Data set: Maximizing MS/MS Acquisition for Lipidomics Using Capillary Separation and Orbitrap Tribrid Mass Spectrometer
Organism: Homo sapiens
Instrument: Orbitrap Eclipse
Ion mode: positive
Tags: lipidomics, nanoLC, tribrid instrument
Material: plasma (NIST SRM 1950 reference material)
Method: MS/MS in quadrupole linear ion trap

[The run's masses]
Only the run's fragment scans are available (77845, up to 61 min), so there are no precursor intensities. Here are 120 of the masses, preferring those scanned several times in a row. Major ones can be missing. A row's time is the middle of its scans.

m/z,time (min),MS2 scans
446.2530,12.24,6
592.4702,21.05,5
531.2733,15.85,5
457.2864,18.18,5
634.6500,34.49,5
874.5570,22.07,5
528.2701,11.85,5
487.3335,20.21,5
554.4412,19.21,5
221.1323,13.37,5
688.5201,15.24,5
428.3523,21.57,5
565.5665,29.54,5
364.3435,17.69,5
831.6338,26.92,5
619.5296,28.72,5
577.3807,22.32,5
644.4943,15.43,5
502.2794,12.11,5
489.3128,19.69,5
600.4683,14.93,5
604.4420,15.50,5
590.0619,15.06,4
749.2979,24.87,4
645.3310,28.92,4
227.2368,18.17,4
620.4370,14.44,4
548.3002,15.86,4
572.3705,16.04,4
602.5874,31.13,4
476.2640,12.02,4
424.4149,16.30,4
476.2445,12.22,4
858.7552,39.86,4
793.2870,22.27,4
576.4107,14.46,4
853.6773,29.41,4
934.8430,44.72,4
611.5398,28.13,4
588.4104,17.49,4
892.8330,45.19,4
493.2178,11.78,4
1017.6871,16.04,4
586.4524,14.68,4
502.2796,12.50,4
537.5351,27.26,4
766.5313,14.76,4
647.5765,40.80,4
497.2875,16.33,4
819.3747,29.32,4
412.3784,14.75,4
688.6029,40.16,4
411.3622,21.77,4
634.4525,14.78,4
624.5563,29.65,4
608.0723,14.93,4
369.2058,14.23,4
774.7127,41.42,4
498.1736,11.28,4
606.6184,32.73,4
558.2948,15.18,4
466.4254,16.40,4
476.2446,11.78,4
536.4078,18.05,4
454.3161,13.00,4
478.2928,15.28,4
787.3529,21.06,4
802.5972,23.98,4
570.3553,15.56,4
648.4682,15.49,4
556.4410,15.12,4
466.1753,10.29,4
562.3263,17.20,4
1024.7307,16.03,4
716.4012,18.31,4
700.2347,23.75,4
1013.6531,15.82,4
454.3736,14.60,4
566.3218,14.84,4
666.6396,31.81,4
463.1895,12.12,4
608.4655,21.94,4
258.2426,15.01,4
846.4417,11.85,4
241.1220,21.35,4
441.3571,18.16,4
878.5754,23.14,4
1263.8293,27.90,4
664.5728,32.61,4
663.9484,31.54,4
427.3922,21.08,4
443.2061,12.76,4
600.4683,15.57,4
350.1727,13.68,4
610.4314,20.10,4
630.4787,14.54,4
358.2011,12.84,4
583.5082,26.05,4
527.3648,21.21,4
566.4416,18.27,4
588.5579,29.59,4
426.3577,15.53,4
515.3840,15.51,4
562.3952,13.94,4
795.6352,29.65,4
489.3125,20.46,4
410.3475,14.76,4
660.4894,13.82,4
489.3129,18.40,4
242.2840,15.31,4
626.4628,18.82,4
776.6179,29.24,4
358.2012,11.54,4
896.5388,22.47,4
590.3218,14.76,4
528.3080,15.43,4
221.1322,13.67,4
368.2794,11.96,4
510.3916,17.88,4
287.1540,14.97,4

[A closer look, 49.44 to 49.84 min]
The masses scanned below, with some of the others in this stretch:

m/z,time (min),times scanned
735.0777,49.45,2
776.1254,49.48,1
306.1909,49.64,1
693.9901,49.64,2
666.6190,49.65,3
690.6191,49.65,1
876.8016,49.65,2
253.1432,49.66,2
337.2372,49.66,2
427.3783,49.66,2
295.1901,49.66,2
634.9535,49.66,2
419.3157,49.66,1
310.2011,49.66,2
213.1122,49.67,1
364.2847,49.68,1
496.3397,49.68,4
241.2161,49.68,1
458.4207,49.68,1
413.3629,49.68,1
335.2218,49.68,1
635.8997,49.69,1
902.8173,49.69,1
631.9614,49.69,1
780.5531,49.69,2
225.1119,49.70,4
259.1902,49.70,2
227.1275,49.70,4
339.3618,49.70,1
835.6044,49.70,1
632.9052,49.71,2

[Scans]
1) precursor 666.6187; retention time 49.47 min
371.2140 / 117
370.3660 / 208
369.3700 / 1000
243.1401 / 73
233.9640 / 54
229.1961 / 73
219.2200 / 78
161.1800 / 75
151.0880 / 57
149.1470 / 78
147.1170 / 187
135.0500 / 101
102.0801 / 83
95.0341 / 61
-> Tentative composition C45H80NO2+.

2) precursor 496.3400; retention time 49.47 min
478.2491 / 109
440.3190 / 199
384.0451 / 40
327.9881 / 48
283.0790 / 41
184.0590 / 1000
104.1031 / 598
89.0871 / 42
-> Tentative composition C24H51NO7P+.
Peak formulas, by exact mass:
- 184.0590 C8H10NO4+

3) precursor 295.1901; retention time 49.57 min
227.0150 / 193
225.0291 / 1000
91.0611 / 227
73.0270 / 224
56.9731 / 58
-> Tentative composition C17H27O4+. This ion alone may not settle the call. Much of the strong signal is not assigned to this ion.

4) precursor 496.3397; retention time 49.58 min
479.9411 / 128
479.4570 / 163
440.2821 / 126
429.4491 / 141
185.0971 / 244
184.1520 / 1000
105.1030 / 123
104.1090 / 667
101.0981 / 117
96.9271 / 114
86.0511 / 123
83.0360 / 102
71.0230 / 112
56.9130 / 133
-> Composition C24H51NO7P+; not identified further. This scan alone may not settle the call. Much of the strong signal is not assigned to this ion.

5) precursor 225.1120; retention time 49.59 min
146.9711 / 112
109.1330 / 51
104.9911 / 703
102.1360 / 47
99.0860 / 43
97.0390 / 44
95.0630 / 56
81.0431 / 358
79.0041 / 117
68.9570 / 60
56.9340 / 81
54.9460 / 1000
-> Composition C12H17O4+; not identified further. This scan alone may not settle the call.

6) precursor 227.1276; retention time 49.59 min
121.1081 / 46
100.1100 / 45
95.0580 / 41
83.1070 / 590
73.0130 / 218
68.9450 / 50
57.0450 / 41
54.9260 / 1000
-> Composition C12H19O4+; not identified further. This scan alone may not settle the call. Much of the strong signal is not assigned to this ion.

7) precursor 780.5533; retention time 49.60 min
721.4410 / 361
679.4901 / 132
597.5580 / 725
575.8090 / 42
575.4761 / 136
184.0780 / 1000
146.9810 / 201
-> Tentative composition C44H79NO8P+.

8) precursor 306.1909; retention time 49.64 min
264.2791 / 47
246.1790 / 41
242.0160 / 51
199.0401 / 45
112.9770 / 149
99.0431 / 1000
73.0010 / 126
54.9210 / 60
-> Tentative composition C14H28NO6+.
Peak formulas, by exact mass:
- 99.0431 C5H7O2+

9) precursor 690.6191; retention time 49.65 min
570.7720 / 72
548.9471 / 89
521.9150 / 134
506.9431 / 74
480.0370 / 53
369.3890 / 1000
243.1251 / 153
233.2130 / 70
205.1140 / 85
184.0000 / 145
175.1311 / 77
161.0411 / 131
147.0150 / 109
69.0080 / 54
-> Tentative composition C47H80NO2+. This scan alone may not settle the call. Much of the strong signal is not assigned to this ion.

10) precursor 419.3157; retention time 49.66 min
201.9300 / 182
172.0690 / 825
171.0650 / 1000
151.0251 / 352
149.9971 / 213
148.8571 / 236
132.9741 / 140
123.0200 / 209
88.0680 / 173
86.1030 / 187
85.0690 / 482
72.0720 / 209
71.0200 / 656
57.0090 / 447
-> Tentative composition C26H43O4+. Much of the strong signal is not assigned to this ion.

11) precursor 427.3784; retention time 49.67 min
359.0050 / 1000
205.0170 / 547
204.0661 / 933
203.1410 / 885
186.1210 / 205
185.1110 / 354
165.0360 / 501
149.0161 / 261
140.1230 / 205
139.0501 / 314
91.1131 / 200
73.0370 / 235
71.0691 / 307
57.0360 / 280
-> Composition C26H51O4+; not identified further. This scan alone may not settle the call. Much of the strong signal is not assigned to this ion.

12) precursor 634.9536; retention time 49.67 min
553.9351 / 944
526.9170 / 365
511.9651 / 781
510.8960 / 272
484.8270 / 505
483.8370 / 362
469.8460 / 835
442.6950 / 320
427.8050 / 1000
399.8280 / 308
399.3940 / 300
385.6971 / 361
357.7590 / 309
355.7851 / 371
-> Reads as inorganic or metal-containing ion.

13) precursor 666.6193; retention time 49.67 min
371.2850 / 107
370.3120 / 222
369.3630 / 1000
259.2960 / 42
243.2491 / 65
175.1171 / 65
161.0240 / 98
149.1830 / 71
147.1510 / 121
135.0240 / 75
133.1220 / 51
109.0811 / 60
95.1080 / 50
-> Composition C45H80NO2+; not identified further. This scan alone may not settle the call.

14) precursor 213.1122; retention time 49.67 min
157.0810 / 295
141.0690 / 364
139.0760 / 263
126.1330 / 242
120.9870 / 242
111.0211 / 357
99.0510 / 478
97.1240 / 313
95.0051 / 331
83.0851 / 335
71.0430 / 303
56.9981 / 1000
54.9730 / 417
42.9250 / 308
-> Tentative composition C11H17O4+.

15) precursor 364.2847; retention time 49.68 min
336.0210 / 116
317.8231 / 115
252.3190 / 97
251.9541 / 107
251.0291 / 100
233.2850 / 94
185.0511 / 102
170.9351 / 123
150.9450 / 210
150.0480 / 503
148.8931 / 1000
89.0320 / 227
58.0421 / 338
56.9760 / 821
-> Tentative composition C22H38NO3+. Much of the strong signal is not assigned to this ion.

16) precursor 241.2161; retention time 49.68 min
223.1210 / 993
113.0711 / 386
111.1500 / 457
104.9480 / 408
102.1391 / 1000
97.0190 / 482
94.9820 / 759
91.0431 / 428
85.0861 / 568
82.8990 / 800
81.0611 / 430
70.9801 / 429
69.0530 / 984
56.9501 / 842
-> Tentative composition C15H29O2+. Much of the strong signal is not assigned to this ion.

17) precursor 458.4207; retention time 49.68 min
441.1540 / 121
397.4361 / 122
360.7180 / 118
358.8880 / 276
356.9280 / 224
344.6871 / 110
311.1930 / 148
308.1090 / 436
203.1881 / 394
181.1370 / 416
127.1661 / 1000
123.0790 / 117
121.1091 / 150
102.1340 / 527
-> Tentative composition C27H56NO4+. This scan alone may not settle the call. Much of the strong signal is not assigned to this ion.

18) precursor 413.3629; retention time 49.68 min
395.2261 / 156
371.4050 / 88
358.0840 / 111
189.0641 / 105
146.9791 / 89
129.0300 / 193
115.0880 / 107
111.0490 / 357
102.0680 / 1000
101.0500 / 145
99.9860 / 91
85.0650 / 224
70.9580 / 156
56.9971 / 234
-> Formula: undetermined. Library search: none.

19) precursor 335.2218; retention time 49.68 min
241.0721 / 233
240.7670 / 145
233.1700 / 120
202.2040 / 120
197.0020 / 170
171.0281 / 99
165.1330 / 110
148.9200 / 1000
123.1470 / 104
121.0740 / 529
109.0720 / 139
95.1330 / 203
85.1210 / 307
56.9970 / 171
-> Tentative composition C20H31O4+.

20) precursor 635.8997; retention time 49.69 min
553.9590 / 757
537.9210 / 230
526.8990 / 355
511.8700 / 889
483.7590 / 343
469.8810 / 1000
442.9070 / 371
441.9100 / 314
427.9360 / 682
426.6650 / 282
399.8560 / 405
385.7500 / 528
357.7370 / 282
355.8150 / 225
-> Reads as inorganic or metal-containing ion.

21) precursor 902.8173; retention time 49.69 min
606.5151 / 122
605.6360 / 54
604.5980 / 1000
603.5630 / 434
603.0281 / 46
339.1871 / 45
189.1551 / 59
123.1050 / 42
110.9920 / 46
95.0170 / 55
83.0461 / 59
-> Composition C57H108NO6+; not identified further.

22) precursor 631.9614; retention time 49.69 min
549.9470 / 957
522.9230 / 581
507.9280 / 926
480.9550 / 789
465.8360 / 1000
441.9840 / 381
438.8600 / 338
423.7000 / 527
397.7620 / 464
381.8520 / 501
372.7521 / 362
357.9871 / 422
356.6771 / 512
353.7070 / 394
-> Reads as inorganic or metal-containing ion.

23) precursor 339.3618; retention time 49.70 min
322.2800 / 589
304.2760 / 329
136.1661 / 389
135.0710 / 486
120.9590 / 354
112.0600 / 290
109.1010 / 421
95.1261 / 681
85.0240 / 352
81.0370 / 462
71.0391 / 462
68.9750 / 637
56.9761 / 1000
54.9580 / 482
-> Formula: undetermined. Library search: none.

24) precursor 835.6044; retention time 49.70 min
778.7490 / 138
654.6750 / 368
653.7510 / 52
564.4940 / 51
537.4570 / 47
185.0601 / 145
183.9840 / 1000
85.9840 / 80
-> Tentative composition C48H85NO8P+. What was isolated is the M+1 isotope of that ion.

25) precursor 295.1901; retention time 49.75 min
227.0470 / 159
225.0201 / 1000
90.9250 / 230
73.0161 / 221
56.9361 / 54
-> Reads as siloxane background ion. This scan alone may not settle the call.

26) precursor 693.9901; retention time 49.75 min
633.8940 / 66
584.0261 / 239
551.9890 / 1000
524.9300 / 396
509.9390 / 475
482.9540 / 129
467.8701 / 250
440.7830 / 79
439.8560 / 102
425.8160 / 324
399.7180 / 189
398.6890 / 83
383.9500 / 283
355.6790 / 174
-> Reads as inorganic or metal-containing ion.

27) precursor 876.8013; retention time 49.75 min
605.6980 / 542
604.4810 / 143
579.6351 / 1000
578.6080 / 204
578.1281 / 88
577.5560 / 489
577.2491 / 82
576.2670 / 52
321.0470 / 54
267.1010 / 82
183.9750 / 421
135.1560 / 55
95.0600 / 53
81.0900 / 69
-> Tentative composition C55H106NO6+.

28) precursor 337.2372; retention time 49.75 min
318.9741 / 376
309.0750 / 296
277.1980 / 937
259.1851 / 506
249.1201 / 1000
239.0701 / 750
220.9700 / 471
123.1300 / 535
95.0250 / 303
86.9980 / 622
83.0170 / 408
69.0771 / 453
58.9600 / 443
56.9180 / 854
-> Tentative composition C20H33O4+. Much of the strong signal is not assigned to this ion.

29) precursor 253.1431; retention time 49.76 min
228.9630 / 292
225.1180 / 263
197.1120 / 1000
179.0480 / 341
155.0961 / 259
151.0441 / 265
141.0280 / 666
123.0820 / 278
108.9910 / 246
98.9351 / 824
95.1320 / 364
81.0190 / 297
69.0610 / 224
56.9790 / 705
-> Formula: undetermined. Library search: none.

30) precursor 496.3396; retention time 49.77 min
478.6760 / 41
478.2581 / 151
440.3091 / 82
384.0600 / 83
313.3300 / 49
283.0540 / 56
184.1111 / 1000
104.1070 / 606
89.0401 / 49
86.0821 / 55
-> Tentative composition C24H51NO7P+.
Peak formulas, by exact mass:
- 104.1070 C5H14NO+
- 184.1111 C13H14N+

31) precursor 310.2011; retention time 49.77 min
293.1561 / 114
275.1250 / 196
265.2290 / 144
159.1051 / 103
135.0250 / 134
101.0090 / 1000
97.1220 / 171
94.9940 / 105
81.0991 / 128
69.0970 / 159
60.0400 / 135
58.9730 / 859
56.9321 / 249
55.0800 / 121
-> Tentative composition C17H28NO4+. Much of the strong signal is not assigned to this ion.

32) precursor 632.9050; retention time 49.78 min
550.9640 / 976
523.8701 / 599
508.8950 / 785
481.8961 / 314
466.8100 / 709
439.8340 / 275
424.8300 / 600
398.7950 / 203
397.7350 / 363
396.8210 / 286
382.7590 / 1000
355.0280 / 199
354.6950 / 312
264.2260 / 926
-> Reads as inorganic or metal-containing ion.

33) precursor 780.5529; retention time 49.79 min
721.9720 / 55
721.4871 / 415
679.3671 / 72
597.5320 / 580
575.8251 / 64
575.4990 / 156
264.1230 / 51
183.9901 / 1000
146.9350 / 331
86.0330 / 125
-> Tentative composition C44H79NO8P+.

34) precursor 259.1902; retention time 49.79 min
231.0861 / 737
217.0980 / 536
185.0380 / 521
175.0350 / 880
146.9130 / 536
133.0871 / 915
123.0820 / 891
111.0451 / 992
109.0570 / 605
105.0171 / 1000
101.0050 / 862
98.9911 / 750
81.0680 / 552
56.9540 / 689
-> Tentative composition C14H27O4+. Much of the strong signal is not assigned to this ion.

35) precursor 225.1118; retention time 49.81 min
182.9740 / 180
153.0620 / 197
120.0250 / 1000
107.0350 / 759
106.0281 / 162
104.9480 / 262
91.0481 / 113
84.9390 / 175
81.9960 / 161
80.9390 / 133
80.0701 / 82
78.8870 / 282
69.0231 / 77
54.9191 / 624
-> Composition C12H17O4+; not identified further. This scan alone may not settle the call. Much of the strong signal is not assigned to this ion.

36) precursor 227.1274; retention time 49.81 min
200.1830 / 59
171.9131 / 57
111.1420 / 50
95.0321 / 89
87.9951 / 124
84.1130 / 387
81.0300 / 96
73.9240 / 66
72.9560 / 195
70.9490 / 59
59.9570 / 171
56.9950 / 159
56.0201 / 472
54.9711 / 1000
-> Tentative composition C12H19O4+. This scan alone may not settle the call. Much of the strong signal is not assigned to this ion.

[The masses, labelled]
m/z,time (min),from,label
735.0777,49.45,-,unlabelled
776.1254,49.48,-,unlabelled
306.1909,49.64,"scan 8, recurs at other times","tentatively C14H28NO6+ (perhaps background, or a peak's tail)"
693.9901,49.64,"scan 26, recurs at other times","probably an inorganic or metal-containing ion (perhaps background, or a peak's tail)"
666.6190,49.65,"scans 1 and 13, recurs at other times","tentatively C45H80NO2+ (perhaps background, or a peak's tail)"
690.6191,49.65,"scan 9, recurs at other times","tentatively C47H80NO2+ (the spectrum may be mixed) (perhaps background, or a peak's tail)"
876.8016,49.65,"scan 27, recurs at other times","tentatively C55H106NO6+ (perhaps background, or a peak's tail)"
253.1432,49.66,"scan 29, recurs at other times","unlabelled (perhaps background, or a peak's tail)"
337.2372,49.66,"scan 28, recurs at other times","tentatively C20H33O4+ (the spectrum may be mixed) (perhaps background, or a peak's tail)"
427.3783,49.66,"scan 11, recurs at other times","probably C26H51O4+ (the spectrum may be mixed) (perhaps background, or a peak's tail)"
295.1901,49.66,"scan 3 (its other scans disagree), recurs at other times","tentatively C17H27O4+ (the spectrum may be mixed) (perhaps background, or a peak's tail)"
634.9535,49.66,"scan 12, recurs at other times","probably an inorganic or metal-containing ion (perhaps background, or a peak's tail)"
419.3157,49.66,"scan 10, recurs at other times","tentatively C26H43O4+ (the spectrum may be mixed) (perhaps background, or a peak's tail)"
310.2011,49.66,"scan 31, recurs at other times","tentatively C17H28NO4+ (the spectrum may be mixed) (perhaps background, or a peak's tail)"
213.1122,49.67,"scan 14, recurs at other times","tentatively C11H17O4+ (perhaps background, or a peak's tail)"
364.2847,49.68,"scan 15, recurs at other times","tentatively C22H38NO3+ (the spectrum may be mixed) (perhaps background, or a peak's tail)"
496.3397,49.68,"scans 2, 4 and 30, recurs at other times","tentatively C24H51NO7P+ (perhaps background, or a peak's tail)"
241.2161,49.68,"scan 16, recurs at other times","tentatively C15H29O2+ (the spectrum may be mixed) (perhaps background, or a peak's tail)"
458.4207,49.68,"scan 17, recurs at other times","tentatively C27H56NO4+ (the spectrum may be mixed) (perhaps background, or a peak's tail)"
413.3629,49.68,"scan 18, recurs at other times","unlabelled (perhaps background, or a peak's tail)"
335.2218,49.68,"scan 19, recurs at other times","tentatively C20H31O4+ (perhaps background, or a peak's tail)"
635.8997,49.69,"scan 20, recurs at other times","probably an inorganic or metal-containing ion (perhaps background, or a peak's tail)"
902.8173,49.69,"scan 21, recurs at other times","probably C57H108NO6+ (perhaps background, or a peak's tail)"
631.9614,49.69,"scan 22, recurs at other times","probably an inorganic or metal-containing ion (perhaps background, or a peak's tail)"
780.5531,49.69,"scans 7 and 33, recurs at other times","tentatively C44H79NO8P+ (perhaps background, or a peak's tail)"
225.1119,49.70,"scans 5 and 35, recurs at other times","probably C12H17O4+ (perhaps background, or a peak's tail)"
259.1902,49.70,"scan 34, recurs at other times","tentatively C14H27O4+ (the spectrum may be mixed) (perhaps background, or a peak's tail)"
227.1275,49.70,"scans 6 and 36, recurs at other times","probably C12H19O4+ (the spectrum may be mixed) (perhaps background, or a peak's tail)"
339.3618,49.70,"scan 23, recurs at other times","unlabelled (perhaps background, or a peak's tail)"
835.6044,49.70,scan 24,perhaps an isotope peak of C48H85NO8P+
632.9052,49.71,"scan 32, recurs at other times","probably an inorganic or metal-containing ion (perhaps background, or a peak's tail)"